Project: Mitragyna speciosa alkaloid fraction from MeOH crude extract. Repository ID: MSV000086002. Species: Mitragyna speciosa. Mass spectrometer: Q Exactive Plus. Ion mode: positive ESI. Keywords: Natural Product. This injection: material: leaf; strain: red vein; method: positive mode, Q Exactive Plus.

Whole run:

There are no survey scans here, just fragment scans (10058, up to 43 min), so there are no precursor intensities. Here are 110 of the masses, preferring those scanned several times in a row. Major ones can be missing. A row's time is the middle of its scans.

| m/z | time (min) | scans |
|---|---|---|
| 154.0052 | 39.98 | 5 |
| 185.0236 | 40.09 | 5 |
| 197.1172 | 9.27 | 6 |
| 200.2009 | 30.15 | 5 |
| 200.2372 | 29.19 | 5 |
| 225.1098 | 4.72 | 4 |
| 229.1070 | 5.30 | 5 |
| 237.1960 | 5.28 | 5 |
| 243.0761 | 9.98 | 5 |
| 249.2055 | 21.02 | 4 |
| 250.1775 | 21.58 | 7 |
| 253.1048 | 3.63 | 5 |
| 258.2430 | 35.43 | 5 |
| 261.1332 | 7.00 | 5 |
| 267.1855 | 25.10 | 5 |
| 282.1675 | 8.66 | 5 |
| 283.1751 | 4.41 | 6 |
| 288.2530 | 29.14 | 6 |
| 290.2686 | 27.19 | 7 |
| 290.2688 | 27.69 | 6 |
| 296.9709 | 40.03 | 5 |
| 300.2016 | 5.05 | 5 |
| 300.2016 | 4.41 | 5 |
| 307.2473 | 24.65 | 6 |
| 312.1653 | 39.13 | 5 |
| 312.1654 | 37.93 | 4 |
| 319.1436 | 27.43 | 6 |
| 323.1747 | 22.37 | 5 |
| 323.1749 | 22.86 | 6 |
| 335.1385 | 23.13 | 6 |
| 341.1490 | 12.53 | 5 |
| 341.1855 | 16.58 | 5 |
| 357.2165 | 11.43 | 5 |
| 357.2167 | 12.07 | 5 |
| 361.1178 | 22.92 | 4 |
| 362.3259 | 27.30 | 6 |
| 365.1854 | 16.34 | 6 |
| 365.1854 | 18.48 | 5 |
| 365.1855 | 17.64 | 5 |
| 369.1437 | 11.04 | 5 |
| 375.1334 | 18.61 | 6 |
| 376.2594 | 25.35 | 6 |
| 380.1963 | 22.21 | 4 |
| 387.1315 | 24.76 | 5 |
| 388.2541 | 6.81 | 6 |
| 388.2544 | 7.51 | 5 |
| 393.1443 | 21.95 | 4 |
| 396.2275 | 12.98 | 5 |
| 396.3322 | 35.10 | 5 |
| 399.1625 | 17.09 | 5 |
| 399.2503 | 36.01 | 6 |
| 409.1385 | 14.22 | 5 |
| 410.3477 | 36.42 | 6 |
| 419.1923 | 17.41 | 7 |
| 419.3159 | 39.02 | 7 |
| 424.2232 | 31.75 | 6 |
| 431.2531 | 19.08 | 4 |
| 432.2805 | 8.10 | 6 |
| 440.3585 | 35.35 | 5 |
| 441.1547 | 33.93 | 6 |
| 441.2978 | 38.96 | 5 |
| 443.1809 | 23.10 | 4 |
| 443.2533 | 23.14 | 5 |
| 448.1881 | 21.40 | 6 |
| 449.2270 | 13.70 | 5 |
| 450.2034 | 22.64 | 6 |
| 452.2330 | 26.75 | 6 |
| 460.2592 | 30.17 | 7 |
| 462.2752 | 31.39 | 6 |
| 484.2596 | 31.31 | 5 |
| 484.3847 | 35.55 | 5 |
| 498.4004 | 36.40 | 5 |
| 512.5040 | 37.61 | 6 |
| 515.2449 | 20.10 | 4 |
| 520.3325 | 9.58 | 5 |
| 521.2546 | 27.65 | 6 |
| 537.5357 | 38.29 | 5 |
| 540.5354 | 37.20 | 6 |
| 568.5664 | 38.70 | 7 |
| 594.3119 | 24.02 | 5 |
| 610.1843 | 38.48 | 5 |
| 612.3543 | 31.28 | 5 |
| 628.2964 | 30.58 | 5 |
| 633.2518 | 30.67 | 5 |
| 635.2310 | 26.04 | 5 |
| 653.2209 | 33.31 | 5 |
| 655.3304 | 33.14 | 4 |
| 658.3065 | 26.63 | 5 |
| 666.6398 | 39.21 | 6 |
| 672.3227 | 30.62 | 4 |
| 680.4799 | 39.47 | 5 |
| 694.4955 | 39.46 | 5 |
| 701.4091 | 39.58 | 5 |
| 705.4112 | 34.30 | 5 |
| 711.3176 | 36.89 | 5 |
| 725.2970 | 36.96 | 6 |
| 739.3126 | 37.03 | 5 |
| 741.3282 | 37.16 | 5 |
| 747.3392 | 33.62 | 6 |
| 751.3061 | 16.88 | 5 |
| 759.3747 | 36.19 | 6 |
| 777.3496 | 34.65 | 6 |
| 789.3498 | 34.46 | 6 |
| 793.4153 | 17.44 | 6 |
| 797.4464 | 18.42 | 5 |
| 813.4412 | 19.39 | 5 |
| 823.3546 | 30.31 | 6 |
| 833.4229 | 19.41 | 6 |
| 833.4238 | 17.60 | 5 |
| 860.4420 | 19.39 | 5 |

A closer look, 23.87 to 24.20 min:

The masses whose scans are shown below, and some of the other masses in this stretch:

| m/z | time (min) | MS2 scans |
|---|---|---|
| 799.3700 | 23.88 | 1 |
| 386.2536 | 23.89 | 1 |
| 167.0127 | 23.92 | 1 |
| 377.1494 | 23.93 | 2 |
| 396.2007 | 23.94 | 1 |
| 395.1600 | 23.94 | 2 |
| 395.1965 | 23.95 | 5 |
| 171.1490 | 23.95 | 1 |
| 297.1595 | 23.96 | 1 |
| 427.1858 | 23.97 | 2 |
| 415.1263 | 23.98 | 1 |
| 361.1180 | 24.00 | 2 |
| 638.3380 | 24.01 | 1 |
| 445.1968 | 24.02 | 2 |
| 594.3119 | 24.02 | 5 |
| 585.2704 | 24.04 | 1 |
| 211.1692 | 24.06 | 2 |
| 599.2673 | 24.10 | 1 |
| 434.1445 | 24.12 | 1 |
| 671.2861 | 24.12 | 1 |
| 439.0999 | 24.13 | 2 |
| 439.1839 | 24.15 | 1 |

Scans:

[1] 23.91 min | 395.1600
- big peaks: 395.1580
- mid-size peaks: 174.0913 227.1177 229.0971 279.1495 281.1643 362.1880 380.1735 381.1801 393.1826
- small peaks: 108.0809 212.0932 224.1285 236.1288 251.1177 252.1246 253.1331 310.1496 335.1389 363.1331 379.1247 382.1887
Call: Likely formula C22H22N2O5 ([M+H]+, ion C22H23N2O5+).
Peak formulas, by exact mass: 395.1580 = C22H23N2O5+ precursor | 363.1331 = C21H19N2O4+ (loss of CH4O) | 335.1389 = C20H19N2O3+ (loss of C2H4O2) | 281.1643 = C18H21N2O+ | 279.1495 = C18H19N2O+ | 253.1331 = C16H17N2O+ | 252.1246 = C13H18NO4+ | 251.1177 = C16H15N2O+ | 236.1288 = C13H18NO3+ | 229.0971 = C13H13N2O2+ | 227.1177 = C14H15N2O+ | 224.1285 = C12H18NO3+ | 174.0913 = C11H12NO+ | 108.0809 = C7H10N+

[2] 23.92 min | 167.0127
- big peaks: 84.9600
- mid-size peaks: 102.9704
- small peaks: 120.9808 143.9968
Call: Reads as inorganic or metal-containing ion.

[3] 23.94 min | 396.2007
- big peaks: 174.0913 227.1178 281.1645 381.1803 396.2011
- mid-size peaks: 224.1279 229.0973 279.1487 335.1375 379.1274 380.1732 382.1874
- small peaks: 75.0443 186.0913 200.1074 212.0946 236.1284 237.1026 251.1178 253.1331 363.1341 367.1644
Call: Likely formula C23H26N2O4 ([M+H]+, ion C23H27N2O4+). What was isolated is the M+1 isotope of that ion.

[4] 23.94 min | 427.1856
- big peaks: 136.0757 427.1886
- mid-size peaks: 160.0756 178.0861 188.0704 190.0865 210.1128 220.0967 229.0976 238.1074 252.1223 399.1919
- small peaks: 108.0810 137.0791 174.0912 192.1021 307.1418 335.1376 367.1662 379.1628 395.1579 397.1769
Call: Likely formula C23H26N2O6 ([M+H]+, ion C23H27N2O6+).
Peak formulas, by exact mass: 427.1886 = C23H27N2O6+ precursor | 399.1919 = C22H27N2O5+ (loss of CO) | 397.1769 = C22H25N2O5+ (loss of CH2O) | 367.1662 = C21H23N2O4+ (loss of C2H4O2) | 335.1376 = C20H19N2O3+ (loss of C3H8O3) | 307.1418 = C16H21NO5+• | 252.1223 = C13H18NO4+ | 238.1074 = C12H16NO4+ | 229.0976 = C13H13N2O2+ | 220.0967 = C12H14NO3+ | 210.1128 = C11H16NO3+ | 192.1021 = C11H14NO2+ | 190.0865 = C11H12NO2+ | 188.0704 = C11H10NO2+ | 178.0861 = C10H12NO2+ | 174.0912 = C11H12NO+ | 160.0756 = C10H10NO+ | 136.0757 = C8H10NO+ | 108.0810 = C7H10N+

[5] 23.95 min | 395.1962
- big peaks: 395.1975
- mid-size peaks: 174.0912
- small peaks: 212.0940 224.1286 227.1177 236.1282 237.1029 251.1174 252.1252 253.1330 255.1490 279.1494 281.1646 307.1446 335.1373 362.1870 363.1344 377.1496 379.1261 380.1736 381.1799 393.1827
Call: Likely formula C23H26N2O4 ([M+H]+, ion C23H27N2O4+).
Peak formulas, by exact mass: 395.1975 = C23H27N2O4+ precursor | 381.1799 = C22H25N2O4+ (loss of CH2) | 380.1736 = C22H24N2O4+• | 335.1373 = C20H19N2O3+ (loss of C3H8O) | 307.1446 = C19H19N2O2+ (loss of C4H8O2) | 281.1646 = C18H21N2O+ | 279.1494 = C18H19N2O+ | 255.1490 = C16H19N2O+ | 253.1330 = C16H17N2O+ | 252.1252 = C16H16N2O+• | 251.1174 = C16H15N2O+ | 237.1029 = C15H13N2O+ | 236.1282 = C13H18NO3+ | 227.1177 = C14H15N2O+ | 224.1286 = C12H18NO3+ | 212.0940 = C13H12N2O+• | 174.0912 = C11H12NO+

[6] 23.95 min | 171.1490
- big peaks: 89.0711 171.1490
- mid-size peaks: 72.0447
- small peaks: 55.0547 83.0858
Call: Likely formula C9H18N2O ([M+H]+, ion C9H19N2O+).
Candidates for C9H18N2O [M+H]+, with the chance of each: 3-Cyclohexyl-1,1-dimethylurea, CN(C)C(=O)NC1CCCCC1 (0.14) | something else (0.86)
Peak formulas, by exact mass: 171.1490 = C9H19N2O+ precursor | 89.0711 = C3H9N2O+ (loss of C6H10) | 83.0858 = C6H11+ (loss of C3H8N2O) | 72.0447 = C3H6NO+ (loss of C6H13N) | 55.0547 = C4H7+

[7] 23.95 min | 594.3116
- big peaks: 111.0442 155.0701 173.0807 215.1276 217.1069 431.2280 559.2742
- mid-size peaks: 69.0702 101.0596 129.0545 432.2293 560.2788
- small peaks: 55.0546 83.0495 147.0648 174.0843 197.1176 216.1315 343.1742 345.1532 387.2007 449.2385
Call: Likely formula C27H44O13 ([M+NH4]+, ion C27H48NO13+). Class: Carboxylic acids and derivatives.
Peak formulas, by exact mass: 559.2742 = C27H43O12+ (loss of H2O + NH3) | 449.2385 = C21H37O10+ | 431.2280 = C21H35O9+ | 387.2007 = C19H31O8+ | 345.1532 = C16H25O8+ | 343.1742 = C17H27O7+ | 217.1069 = C10H17O5+ | 215.1276 = C11H19O4+ | 197.1176 = C11H17O3+ | 173.0807 = C8H13O4+ | 155.0701 = C8H11O3+ | 147.0648 = C6H11O4+ | 129.0545 = C6H9O3+ | 111.0442 = C6H7O2+ | 101.0596 = C5H9O2+ | 83.0495 = C5H7O+ | 69.0702 = C5H9+ | 55.0546 = C4H7+

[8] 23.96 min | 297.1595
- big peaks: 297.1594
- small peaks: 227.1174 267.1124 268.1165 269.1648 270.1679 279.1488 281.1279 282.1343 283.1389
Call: Tentative composition C18H21N2O2+.
Peak formulas, by exact mass: 297.1594 = C18H21N2O2+ precursor | 281.1279 = C17H17N2O2+ (loss of CH4) | 279.1488 = C18H19N2O+ (loss of H2O) | 269.1648 = C17H21N2O+ (loss of CO) | 267.1124 = C16H15N2O2+ (loss of C2H6) | 227.1174 = C14H15N2O+ (loss of C4H6O)

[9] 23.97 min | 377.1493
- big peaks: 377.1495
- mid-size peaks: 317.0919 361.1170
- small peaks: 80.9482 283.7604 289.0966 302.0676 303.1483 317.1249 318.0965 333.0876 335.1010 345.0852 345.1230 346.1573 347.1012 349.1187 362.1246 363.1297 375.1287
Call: Tentative composition C22H21N2O4+.
Peak formulas, by exact mass: 377.1495 = C22H21N2O4+ precursor | 362.1246 = C21H18N2O4+• | 361.1170 = C21H17N2O4+ (loss of CH4) | 349.1187 = C20H17N2O4+ (loss of C2H4) | 347.1012 = C20H15N2O4+ (loss of C2H6) | 345.1230 = C21H17N2O3+ (loss of CH4O) | 335.1010 = C19H15N2O4+ (loss of C3H6) | 333.0876 = C19H13N2O4+ (loss of C3H8) | 317.0919 = C19H13N2O3+ (loss of C3H8O) | 303.1483 = C20H19N2O+ (loss of C2H2O3) | 302.0676 = C18H10N2O3+• | 289.0966 = C18H13N2O2+ (loss of C4H8O2)

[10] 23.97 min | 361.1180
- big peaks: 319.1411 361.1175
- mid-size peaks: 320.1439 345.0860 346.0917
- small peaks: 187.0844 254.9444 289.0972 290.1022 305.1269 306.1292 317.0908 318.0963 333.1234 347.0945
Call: Tentative composition C21H17N2O4+.

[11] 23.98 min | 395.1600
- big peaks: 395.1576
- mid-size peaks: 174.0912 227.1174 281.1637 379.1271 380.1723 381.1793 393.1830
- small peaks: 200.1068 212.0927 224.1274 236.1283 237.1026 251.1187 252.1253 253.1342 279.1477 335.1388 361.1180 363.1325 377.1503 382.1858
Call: Likely formula C22H22N2O5 ([M+H]+, ion C22H23N2O5+).
Peak formulas, by exact mass: 395.1576 = C22H23N2O5+ precursor | 379.1271 = C21H19N2O5+ (loss of CH4) | 377.1503 = C22H21N2O4+ (loss of H2O) | 363.1325 = C21H19N2O4+ (loss of CH4O) | 361.1180 = C21H17N2O4+ | 335.1388 = C20H19N2O3+ (loss of C2H4O2) | 281.1637 = C18H21N2O+ | 279.1477 = C18H19N2O+ | 253.1342 = C16H17N2O+ | 252.1253 = C16H16N2O+• | 251.1187 = C16H15N2O+ | 237.1026 = C15H13N2O+ | 236.1283 = C13H18NO3+ | 227.1174 = C14H15N2O+ | 224.1274 = C12H18NO3+ | 212.0927 = C10H14NO4+ | 200.1068 = C13H14NO+ | 174.0912 = C11H12NO+

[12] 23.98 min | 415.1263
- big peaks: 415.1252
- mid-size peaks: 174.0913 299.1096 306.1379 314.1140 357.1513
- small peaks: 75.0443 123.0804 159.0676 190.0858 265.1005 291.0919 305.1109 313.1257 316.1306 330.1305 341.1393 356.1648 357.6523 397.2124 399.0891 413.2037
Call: Fragments with one fitting formula: 75.0443 C3H7O2+.

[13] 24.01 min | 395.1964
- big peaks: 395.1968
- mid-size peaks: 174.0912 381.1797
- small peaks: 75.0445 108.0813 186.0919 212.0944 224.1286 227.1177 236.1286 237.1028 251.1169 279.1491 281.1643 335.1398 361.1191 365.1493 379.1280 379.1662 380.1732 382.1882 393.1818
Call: Likely formula C23H26N2O4 ([M+H]+, ion C23H27N2O4+).
Peak formulas, by exact mass: 395.1968 = C23H27N2O4+ precursor | 382.1882 = C22H26N2O4+• | 381.1797 = C22H25N2O4+ (loss of CH2) | 380.1732 = C22H24N2O4+• | 379.1662 = C22H23N2O4+ (loss of CH4) | 365.1493 = C21H21N2O4+ (loss of C2H6) | 335.1398 = C20H19N2O3+ (loss of C3H8O) | 281.1643 = C18H21N2O+ | 279.1491 = C18H19N2O+ | 251.1169 = C16H15N2O+ | 237.1028 = C15H13N2O+ | 236.1286 = C13H18NO3+ | 227.1177 = C14H15N2O+ | 224.1286 = C12H18NO3+ | 212.0944 = C13H12N2O+• | 186.0919 = C12H12NO+ | 174.0912 = C11H12NO+ | 108.0813 = C7H10N+ | 75.0445 = C3H7O2+

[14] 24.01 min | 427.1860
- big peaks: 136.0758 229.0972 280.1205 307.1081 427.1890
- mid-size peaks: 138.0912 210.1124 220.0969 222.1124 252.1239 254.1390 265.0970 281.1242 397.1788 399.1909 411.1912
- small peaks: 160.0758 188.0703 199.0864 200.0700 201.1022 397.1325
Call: Likely formula C23H26N2O6 ([M+H]+, ion C23H27N2O6+).
Peak formulas, by exact mass: 427.1890 = C23H27N2O6+ precursor | 399.1909 = C22H27N2O5+ (loss of CO) | 307.1081 = C18H15N2O3+ | 280.1205 = C17H16N2O2+• | 265.0970 = C16H13N2O2+ | 254.1390 = C13H20NO4+ | 252.1239 = C13H18NO4+ | 229.0972 = C13H13N2O2+ | 222.1124 = C12H16NO3+ | 220.0969 = C12H14NO3+ | 210.1124 = C11H16NO3+ | 201.1022 = C12H13N2O+ | 200.0700 = C12H10NO2+ | 199.0864 = C12H11N2O+ | 188.0703 = C11H10NO2+ | 160.0758 = C10H10NO+ | 138.0912 = C8H12NO+ | 136.0758 = C8H10NO+

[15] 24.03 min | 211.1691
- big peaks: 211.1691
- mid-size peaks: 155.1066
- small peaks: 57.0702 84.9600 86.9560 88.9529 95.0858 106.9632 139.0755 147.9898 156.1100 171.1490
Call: Likely formula C13H22O2 ([M+H]+, ion C13H23O2+).
Peak formulas, by exact mass: 211.1691 = C13H23O2+ precursor | 155.1066 = C9H15O2+ (loss of C4H8) | 139.0755 = C8H11O2+ (loss of C5H12) | 95.0858 = C7H11+ | 57.0702 = C4H9+

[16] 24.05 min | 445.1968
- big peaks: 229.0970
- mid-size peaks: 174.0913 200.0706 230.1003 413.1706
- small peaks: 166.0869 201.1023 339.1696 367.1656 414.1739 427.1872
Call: Likely formula C23H28N2O7 ([M+H]+, ion C23H29N2O7+).
Peak formulas, by exact mass: 427.1872 = C23H27N2O6+ (loss of H2O) | 413.1706 = C22H25N2O6+ (loss of CH4O) | 367.1656 = C21H23N2O4+ (loss of C2H6O3) | 339.1696 = C20H23N2O3+ | 229.0970 = C13H13N2O2+ | 201.1023 = C12H13N2O+ | 200.0706 = C12H10NO2+ | 174.0913 = C11H12NO+ | 166.0869 = C9H12NO2+

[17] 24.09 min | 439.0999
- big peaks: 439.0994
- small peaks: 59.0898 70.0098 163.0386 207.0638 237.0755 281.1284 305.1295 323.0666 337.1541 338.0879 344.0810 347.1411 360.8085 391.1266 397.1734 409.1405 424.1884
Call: Tentative composition C21H20NaO9+.

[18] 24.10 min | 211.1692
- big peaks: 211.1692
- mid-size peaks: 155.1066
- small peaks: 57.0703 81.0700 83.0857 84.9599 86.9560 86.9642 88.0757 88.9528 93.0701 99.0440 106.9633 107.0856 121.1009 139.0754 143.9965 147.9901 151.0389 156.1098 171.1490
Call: Likely formula C13H22O2 ([M+H]+, ion C13H23O2+).
Peak formulas, by exact mass: 211.1692 = C13H23O2+ precursor | 155.1066 = C9H15O2+ (loss of C4H8) | 139.0754 = C8H11O2+ (loss of C5H12) | 121.1009 = C9H13+ (loss of C4H10O2) | 107.0856 = C8H11+ | 99.0440 = C5H7O2+ | 93.0701 = C7H9+ | 83.0857 = C6H11+ | 81.0700 = C6H9+ | 57.0703 = C4H9+

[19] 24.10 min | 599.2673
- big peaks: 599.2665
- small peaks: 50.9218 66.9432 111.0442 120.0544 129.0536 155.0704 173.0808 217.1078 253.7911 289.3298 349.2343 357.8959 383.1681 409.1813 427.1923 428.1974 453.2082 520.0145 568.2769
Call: Elutes with scan 7, and together they fit one molecule, C27H44O13, as [M+NH4]+ there and [M+Na]+ here. The ion is then C27H44NaO13+.
Peak formulas, by exact mass: 599.2665 = C27H44NaO13+ precursor | 453.2082 = C21H34NaO9+ | 427.1923 = C19H32NaO9+ | 409.1813 = C19H30NaO8+ | 349.2343 = C19H34NaO4+ | 217.1078 = C10H17O5+ | 173.0808 = C8H13O4+ | 155.0704 = C8H11O3+ | 111.0442 = C6H7O2+

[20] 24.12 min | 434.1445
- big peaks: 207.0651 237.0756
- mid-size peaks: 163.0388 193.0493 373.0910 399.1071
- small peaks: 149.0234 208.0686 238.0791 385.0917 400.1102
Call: Likely formula C21H20O9 ([M+NH4]+, ion C21H24NO9+).
Candidates for C21H20O9 [M+NH4]+, with the chance of each: COC(=O)c1ccc(C(=O)OCCOC(=O)c2ccc(C(=O)OCCO)cc2)cc1 (0.18) | something else (0.82)
Peak formulas, by exact mass: 399.1071 = C21H19O8+ (loss of H2O + NH3) | 385.0917 = C20H17O8+ | 373.0910 = C19H17O8+ (loss of C2H7NO) | 237.0756 = C12H13O5+ | 207.0651 = C11H11O4+ | 193.0493 = C10H9O4+ | 163.0388 = C9H7O3+ | 149.0234 = C8H5O3+

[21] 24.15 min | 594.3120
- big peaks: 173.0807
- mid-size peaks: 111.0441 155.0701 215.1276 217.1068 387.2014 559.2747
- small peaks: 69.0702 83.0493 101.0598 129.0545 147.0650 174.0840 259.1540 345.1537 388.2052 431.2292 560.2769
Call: Likely formula C27H44O13 ([M+NH4]+, ion C27H48NO13+). Class: Carboxylic acids and derivatives.
Peak formulas, by exact mass: 559.2747 = C27H43O12+ (loss of H2O + NH3) | 431.2292 = C21H35O9+ | 387.2014 = C19H31O8+ | 345.1537 = C16H25O8+ | 259.1540 = C13H23O5+ | 217.1068 = C10H17O5+ | 215.1276 = C11H19O4+ | 173.0807 = C8H13O4+ | 155.0701 = C8H11O3+ | 147.0650 = C6H11O4+ | 129.0545 = C6H9O3+ | 111.0441 = C6H7O2+ | 101.0598 = C5H9O2+ | 83.0493 = C5H7O+ | 69.0702 = C5H9+

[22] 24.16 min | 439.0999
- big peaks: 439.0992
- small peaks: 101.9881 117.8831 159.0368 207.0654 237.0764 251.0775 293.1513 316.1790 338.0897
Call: Appears at about the same time as scan 20, and the two masses fit one molecule, C21H20O9, as [M+NH4]+ there and [M+Na]+ here. That would make the ion C21H20NaO9+.

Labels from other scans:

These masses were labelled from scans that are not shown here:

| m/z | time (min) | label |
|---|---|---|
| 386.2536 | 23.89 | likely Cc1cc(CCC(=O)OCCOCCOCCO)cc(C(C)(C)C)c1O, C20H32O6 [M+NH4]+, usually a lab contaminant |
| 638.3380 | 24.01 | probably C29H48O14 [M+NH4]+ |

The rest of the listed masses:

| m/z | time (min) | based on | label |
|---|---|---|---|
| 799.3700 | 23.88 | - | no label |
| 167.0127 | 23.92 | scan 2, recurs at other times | probably an inorganic or metal-containing ion (perhaps background, or a peak's tail) |
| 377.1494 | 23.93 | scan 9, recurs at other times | tentatively C22H21N2O4+ (perhaps background, or a peak's tail) |
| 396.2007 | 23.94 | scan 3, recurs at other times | perhaps an isotope peak of C23H27N2O4+ (perhaps background, or a peak's tail) |
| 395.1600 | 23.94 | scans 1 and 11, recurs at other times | probably C22H22N2O5 [M+H]+ (perhaps background, or a peak's tail) |
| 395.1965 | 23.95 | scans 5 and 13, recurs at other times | probably C23H26N2O4 [M+H]+ (perhaps background, or a peak's tail) |
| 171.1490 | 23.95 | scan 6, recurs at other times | probably C9H18N2O [M+H]+ (perhaps background, or a peak's tail) |
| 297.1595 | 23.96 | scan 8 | tentatively C18H21N2O2+ |
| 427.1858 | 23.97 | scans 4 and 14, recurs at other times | probably C23H26N2O6 [M+H]+ (perhaps background, or a peak's tail) |
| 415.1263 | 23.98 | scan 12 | no label |
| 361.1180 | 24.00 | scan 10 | tentatively C21H17N2O4+ |
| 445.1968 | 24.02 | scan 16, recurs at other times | probably C23H28N2O7 [M+H]+ (perhaps background, or a peak's tail) |
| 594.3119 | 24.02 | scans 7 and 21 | probably C27H44O13 [M+NH4]+, in a PEG-type series, so probably a contaminant |
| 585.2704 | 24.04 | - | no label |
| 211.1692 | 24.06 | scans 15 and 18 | probably C13H22O2 [M+H]+ |
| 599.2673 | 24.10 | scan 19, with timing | probably [M+Na]+ of the molecule that gives 594.3119 (C27H44O13), in a PEG-type series, so probably a contaminant |
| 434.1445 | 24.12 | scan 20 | probably C21H20O9 [M+NH4]+ |
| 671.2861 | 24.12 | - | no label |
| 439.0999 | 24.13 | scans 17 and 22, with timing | probably [M+Na]+ of the molecule that gives 434.1445 (C21H20O9) |
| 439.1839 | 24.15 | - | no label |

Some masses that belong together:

- At 24.02 min, 2 masses probably come from one molecule, C27H44O13, in a PEG-type series, so probably a contaminant: 594.3119 [M+NH4]+ and 599.2673 [M+Na]+.
- At 24.12 min, 2 masses probably come from one molecule, C21H20O9: 434.1445 [M+NH4]+ and 439.0999 [M+Na]+.